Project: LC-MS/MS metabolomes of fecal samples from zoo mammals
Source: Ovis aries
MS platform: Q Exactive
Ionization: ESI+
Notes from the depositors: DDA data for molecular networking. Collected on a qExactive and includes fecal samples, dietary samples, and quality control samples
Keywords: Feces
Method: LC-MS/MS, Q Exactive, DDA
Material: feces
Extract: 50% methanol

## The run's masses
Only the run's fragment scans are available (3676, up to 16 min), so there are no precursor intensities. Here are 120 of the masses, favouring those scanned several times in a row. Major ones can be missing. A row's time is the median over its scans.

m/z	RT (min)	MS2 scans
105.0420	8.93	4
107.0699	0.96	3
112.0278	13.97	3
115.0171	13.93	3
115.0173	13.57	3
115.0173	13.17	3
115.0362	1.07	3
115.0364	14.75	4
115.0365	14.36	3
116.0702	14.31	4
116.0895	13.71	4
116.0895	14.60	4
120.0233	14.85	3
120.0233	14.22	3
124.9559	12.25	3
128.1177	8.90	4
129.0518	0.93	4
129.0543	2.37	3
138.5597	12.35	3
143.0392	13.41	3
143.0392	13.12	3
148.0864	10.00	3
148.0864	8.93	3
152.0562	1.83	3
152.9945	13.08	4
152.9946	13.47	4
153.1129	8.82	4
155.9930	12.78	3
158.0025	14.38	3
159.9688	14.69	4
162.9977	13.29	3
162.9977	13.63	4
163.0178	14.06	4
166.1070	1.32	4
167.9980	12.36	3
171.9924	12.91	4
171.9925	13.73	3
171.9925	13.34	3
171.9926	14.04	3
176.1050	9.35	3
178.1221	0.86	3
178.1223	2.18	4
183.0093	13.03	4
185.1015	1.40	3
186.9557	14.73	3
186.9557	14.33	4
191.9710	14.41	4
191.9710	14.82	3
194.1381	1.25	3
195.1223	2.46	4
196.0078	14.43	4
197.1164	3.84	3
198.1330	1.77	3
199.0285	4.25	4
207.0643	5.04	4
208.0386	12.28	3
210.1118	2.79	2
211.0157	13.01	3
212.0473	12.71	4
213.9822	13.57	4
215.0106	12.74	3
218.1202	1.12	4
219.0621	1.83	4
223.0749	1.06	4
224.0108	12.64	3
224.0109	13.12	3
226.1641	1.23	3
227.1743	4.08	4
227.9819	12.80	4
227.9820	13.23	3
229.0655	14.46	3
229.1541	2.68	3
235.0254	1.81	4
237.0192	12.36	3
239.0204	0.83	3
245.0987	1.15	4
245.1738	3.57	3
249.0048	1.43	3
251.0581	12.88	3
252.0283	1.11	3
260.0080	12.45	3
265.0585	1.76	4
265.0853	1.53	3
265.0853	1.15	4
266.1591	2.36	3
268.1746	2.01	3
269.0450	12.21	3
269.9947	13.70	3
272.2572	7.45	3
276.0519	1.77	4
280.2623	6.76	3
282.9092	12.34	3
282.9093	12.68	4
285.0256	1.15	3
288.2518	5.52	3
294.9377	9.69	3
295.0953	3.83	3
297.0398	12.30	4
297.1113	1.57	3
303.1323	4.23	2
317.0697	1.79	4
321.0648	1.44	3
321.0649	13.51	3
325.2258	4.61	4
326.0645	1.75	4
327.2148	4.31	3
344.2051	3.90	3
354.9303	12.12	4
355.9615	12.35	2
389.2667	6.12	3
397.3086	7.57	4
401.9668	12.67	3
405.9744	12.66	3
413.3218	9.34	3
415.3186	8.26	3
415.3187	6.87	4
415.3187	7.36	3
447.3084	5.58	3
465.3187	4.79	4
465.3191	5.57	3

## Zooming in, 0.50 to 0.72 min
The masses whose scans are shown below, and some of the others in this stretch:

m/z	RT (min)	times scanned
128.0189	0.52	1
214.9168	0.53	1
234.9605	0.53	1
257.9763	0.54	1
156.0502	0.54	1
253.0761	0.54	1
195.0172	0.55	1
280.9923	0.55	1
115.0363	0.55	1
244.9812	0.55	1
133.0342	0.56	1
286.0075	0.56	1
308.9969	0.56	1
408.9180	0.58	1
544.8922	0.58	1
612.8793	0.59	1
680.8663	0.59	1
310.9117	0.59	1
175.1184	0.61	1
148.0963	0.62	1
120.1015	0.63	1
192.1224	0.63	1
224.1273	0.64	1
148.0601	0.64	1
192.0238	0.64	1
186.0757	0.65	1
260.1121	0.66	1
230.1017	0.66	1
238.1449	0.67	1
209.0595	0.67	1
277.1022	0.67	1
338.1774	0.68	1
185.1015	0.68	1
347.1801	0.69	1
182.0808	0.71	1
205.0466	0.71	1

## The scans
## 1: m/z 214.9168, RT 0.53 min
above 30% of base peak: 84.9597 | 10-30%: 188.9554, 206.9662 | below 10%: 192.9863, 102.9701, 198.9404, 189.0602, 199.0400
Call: Likely inorganic or metal-containing ion.

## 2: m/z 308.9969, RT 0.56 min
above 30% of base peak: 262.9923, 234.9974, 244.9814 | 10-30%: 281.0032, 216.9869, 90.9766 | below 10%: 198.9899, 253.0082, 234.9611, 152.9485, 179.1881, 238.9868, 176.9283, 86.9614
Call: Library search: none. Ranked ion formulas (unconfirmed): C7H11NaO10P+, score 0.62; C14H10ClO4S+, score 0.32. If right, neutral C7H11O10P, [M+Na]+. If C7H11NaO10P+: fragment formulas: 281.0032 C6H11NaO9P+, 262.9923 C6H9NaO8P+, 253.0082 C5H11NaO8P+, 244.9814 C6H7NaO7P+, 234.9974 C5H9NaO7P+, 234.9611 C4H5NaO8P+, 216.9869 C5H7NaO6P+. Losses from the precursor: CO to 281.0032, CH2O2 to 262.9923, CH2O2 + H2O to 244.9814, C2H2O3 to 234.9974.

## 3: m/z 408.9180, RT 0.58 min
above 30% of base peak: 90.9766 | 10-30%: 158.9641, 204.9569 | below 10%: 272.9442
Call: Likely inorganic or metal-containing ion.

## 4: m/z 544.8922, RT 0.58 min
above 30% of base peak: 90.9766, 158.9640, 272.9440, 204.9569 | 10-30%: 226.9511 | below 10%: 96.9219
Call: Likely inorganic or metal-containing ion.

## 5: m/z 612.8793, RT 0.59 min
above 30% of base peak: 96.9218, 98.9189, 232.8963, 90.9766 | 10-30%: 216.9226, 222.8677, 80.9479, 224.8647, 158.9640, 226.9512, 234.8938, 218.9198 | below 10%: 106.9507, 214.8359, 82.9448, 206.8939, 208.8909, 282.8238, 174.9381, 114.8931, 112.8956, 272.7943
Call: Likely inorganic or metal-containing ion.

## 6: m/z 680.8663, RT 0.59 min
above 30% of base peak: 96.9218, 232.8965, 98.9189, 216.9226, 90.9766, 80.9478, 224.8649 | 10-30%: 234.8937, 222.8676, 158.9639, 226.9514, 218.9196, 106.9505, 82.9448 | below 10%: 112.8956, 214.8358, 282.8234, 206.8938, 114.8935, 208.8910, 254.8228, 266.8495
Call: Likely inorganic or metal-containing ion.

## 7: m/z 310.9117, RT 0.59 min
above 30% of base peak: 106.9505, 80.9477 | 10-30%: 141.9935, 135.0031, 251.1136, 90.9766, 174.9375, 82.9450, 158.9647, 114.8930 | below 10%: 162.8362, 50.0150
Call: Likely inorganic or metal-containing ion.

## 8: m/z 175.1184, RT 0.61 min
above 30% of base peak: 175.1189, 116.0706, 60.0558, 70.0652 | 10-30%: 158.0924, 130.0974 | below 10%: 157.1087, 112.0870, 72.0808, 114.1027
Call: Putatively Arginine (C6H14N4O2, [M+H]+): N=C(N)NCCCC(N)C(=O)O No standard was run, so an isomer is possible. Class: Organic acids and derivatives / Carboxylic acids and derivatives.
Annotated peaks:
  70.0652 C4H8N+
  72.0808 C4H10N+
  112.0870 C5H10N3+ (loss of CH5NO2)
  114.1027 C5H12N3+ (loss of CH3NO2)
  116.0706 C5H10NO2+ (loss of CH5N3)
  130.0974 C5H12N3O+ (loss of CH3NO)
  157.1087 C6H13N4O+ (loss of H2O)
  158.0924 C6H12N3O2+ (loss of NH3)
  175.1189 C6H15N4O2+ (precursor)

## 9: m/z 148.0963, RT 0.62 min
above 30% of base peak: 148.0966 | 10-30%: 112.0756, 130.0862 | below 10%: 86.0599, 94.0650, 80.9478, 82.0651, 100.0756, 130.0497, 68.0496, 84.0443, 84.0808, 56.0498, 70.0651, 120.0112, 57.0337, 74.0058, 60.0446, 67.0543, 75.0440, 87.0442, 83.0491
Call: The ion is C6H14NO3+. Class: Piperidines.
Annotated peaks:
  56.0498 C3H6N+ (loss of C3H8O3)
  57.0337 C3H5O+ (loss of C3H9NO2)
  60.0446 C2H6NO+ (loss of C4H8O2)
  67.0543 C5H7+
  68.0496 C4H6N+
  70.0651 C4H8N+ (loss of C2H6O3)
  75.0440 C3H7O2+ (loss of C3H7NO)
  82.0651 C5H8N+
  84.0443 C4H6NO+
  84.0808 C5H10N+ (loss of CH2O2 + H2O)
  86.0599 C4H8NO+ (loss of C2H6O2)
  87.0442 C4H7O2+ (loss of C2H7NO)
  94.0650 C6H8N+ (loss of 3 H2O)
  100.0756 C5H10NO+ (loss of CH4O2)
  112.0756 C6H10NO+ (loss of 2 H2O)
  130.0862 C6H12NO2+ (loss of H2O)
  148.0966 C6H14NO3+ (precursor)

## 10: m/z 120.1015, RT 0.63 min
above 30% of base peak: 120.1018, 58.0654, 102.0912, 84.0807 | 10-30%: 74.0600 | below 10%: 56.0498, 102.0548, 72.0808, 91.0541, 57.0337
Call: Ion C5H14NO2+, likely [M+H]+ of C5H13NO2; structure open.
Ranked candidates for C5H13NO2 [M+H]+:
  0.16 3-(ethylamino)propane-1,2-diol, CCNCC(O)CO
  0.84 none of these
Annotated peaks:
  56.0498 C3H6N+
  58.0654 C3H8N+ (loss of C2H6O2)
  72.0808 C4H10N+ (loss of CH4O2)
  74.0600 C3H8NO+ (loss of C2H6O)
  84.0807 C5H10N+ (loss of 2 H2O)
  102.0912 C5H12NO+ (loss of H2O)
  120.1018 C5H14NO2+ (precursor)

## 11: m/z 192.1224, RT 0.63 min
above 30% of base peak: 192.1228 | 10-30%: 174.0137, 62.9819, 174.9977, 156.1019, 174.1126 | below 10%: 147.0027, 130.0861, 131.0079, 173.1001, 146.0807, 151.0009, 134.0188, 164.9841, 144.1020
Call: Ion C8H18NO4+, likely [M+H]+ of C8H17NO4; structure open.

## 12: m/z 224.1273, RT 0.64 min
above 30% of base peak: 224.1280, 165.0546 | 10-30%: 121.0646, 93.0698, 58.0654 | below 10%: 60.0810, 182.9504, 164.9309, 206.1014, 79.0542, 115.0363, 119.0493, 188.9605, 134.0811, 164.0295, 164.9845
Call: The ion is C12H18NO3+.
Annotated peaks:
  58.0654 C3H8N+
  60.0810 C3H10N+
  79.0542 C6H7+
  93.0698 C7H9+
  119.0493 C8H7O+
  121.0646 C8H9O+
  134.0811 C5H12NO3+ (loss of C7H6)
  165.0546 C9H9O3+ (loss of C3H9N)
  224.1280 C12H18NO3+ (precursor)

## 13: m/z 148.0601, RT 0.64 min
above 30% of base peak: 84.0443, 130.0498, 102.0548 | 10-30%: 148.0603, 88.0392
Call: glutamic acid, C5H9NO4, [M+H]+, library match (level 2). SMILES NC(CCC(=O)O)C(=O)O. Class: Organic acids and derivatives / Carboxylic acids and derivatives.
Annotated peaks:
  84.0443 C4H6NO+ (loss of CH2O2 + H2O)
  102.0548 C4H8NO2+ (loss of CH2O2)
  130.0498 C5H8NO3+ (loss of H2O)
  148.0603 C5H10NO4+ (precursor)

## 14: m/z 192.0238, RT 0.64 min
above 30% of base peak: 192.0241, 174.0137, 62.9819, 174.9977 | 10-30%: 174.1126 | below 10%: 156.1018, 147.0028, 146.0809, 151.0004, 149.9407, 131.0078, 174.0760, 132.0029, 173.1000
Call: Comes out with scan 13, and the two masses fit one molecule, C5H9NO4, as [M+H]+ there and [M+2Na-H]+ here. From this scan alone: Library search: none. No formula scored well. Losses from the precursor: NH3 to 174.9977, H2O to 174.0137, CH3NO to 147.0028, C5H7NO3 to 62.9819.

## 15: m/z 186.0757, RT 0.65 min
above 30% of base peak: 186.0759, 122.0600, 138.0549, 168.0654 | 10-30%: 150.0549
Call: The ion is C8H12NO4+.
Annotated peaks:
  122.0600 C7H8NO+ (loss of CH2O2 + H2O)
  138.0549 C7H8NO2+ (loss of CH4O2)
  150.0549 C8H8NO2+ (loss of 2 H2O)
  168.0654 C8H10NO3+ (loss of H2O)
  186.0759 C8H12NO4+ (precursor)

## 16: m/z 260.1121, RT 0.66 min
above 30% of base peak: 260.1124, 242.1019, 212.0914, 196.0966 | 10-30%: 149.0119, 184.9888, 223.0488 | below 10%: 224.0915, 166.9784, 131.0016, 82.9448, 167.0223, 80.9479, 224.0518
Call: Ion C11H18NO6+, likely [M+H]+ of C11H17NO6; structure open. Class: Carboxylic acids and derivatives. This scan alone may not settle the call.
Annotated peaks:
  196.0966 C10H14NO3+ (loss of CH2O2 + H2O)
  212.0914 C10H14NO4+ (loss of CH4O2)
  224.0915 C11H14NO4+ (loss of 2 H2O)
  242.1019 C11H16NO5+ (loss of H2O)
  260.1124 C11H18NO6+ (precursor)

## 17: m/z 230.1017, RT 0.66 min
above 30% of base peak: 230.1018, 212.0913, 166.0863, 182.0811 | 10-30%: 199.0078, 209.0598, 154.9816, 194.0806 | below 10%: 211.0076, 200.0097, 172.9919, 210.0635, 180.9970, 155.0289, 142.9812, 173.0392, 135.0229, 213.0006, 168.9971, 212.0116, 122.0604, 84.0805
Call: Ion C10H16NO5+, likely [M+H]+ of C10H15NO5; structure open. This scan alone may not settle the call.
Annotated peaks:
  166.0863 C9H12NO2+ (loss of CH2O2 + H2O)
  182.0811 C9H12NO3+ (loss of CH4O2)
  194.0806 C10H12NO3+ (loss of 2 H2O)
  212.0913 C10H14NO4+ (loss of H2O)
  230.1018 C10H16NO5+ (precursor)

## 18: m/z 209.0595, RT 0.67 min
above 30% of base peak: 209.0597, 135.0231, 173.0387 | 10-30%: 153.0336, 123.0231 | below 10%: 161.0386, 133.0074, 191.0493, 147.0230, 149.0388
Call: Probably not a sample metabolite as such: calcium adduct ion, CaC8H13N2O2+. This scan alone may not settle the call.

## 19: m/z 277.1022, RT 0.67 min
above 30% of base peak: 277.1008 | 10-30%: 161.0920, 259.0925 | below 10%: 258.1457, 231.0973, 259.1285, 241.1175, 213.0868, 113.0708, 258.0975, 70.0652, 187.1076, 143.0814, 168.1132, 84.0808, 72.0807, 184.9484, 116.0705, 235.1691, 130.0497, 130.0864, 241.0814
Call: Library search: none. No formula scored well. Losses from the precursor: H2O to 259.0925, CH2O2 to 231.0973, CH2O2 + H2O to 213.0868. Fragments with one fitting formula: 161.0920 C6H13N2O3+, 143.0814 C6H11N2O2+, 113.0708 C5H9N2O+, 70.0652 C4H8N+.

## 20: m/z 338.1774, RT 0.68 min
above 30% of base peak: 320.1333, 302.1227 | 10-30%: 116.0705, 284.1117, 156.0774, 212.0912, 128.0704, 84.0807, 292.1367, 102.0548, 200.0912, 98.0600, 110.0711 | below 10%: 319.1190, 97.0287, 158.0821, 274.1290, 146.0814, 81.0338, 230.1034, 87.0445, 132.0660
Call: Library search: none. No formula scored well. Losses from the precursor: C2H6O to 292.1367. Fragments with one fitting formula: 146.0814 C6H12NO3+, 132.0660 C5H10NO3+, 128.0704 C6H10NO2+, 116.0705 C5H10NO2+, 110.0711 C5H8N3+, 102.0548 C4H8NO2+, 98.0600 C5H8NO+, 97.0287 C5H5O2+, 87.0445 C4H7O2+, 84.0807 C5H10N+, 81.0338 C5H5O+.

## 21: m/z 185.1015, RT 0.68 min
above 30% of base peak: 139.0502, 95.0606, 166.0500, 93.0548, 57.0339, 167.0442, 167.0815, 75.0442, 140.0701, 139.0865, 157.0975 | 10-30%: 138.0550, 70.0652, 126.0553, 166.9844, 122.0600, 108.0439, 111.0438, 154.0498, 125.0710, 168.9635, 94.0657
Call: The ion at 93.0548 would be the monomer if this is a proton-bound dimer. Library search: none. No formula scored well. Fragments with one fitting formula: 139.0865 C7H11N2O+, 139.0502 C6H7N2O2+, 138.0550 C7H8NO2+, 125.0710 C6H9N2O+, 93.0548 C3H9O3+, 70.0652 C4H8N+, 57.0339 C3H5O+. Possible markers: 70.0652 (proline immonium).

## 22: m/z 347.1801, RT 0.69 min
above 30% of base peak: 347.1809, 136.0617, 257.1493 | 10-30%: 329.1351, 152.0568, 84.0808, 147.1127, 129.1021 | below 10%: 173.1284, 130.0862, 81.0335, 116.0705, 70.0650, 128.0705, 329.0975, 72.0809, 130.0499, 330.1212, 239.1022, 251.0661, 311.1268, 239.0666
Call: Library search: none. No formula scored well. Fragments with one fitting formula: 173.1284 C8H17N2O2+, 147.1127 C6H15N2O2+, 136.0617 C5H6N5+, 130.0862 C6H12NO2+, 130.0499 C5H8NO3+, 129.1021 C6H13N2O+, 128.0705 C6H10NO2+, 116.0705 C5H10NO2+, 84.0808 C5H10N+, 81.0335 C5H5O+, 72.0809 C4H10N+, 70.0650 C4H8N+. Possible markers: 136.0617 (protonated adenine), 84.0808 (lysine or pipecolate immonium).

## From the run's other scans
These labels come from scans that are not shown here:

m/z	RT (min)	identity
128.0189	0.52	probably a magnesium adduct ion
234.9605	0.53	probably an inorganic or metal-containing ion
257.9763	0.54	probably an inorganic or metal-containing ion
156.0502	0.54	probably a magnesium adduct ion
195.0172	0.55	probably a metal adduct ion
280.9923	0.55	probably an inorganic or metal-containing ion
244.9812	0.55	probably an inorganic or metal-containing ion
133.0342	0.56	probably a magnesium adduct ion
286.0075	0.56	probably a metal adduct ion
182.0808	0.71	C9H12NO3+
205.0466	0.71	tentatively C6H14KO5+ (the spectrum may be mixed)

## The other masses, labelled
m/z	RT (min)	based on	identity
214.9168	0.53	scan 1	probably an inorganic or metal-containing ion
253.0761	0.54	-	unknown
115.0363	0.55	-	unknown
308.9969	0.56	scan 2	unknown
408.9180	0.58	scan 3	probably an inorganic or metal-containing ion
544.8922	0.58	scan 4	probably an inorganic or metal-containing ion
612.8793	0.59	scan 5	probably an inorganic or metal-containing ion
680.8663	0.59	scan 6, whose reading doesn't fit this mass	unknown
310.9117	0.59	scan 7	probably an inorganic or metal-containing ion
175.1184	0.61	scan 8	putatively Arginine, C6H14N4O2 [M+H]+
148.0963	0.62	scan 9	C6H14NO3+
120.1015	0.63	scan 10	probably C5H13NO2 [M+H]+
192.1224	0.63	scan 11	probably C8H17NO4 [M+H]+
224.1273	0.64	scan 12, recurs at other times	C12H18NO3+ (perhaps background, or a peak's tail)
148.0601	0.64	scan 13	putatively glutamic acid, C5H9NO4 [M+H]+
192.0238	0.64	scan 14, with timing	probably [M+2Na-H]+ of the molecule that gives 148.0601 (putatively glutamic acid)
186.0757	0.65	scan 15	C8H12NO4+
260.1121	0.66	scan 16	probably C11H17NO6 [M+H]+
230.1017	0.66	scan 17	probably C10H15NO5 [M+H]+
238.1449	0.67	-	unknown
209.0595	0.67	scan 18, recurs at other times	probably a calcium adduct ion (perhaps background, or a peak's tail)
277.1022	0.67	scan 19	unknown
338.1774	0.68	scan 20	unknown
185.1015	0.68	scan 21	unknown
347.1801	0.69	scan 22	unknown

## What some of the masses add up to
- At 0.64 min, 2 masses probably come from one molecule, putatively glutamic acid (C5H9NO4): 148.0601 [M+H]+ and 192.0238 [M+2Na-H]+.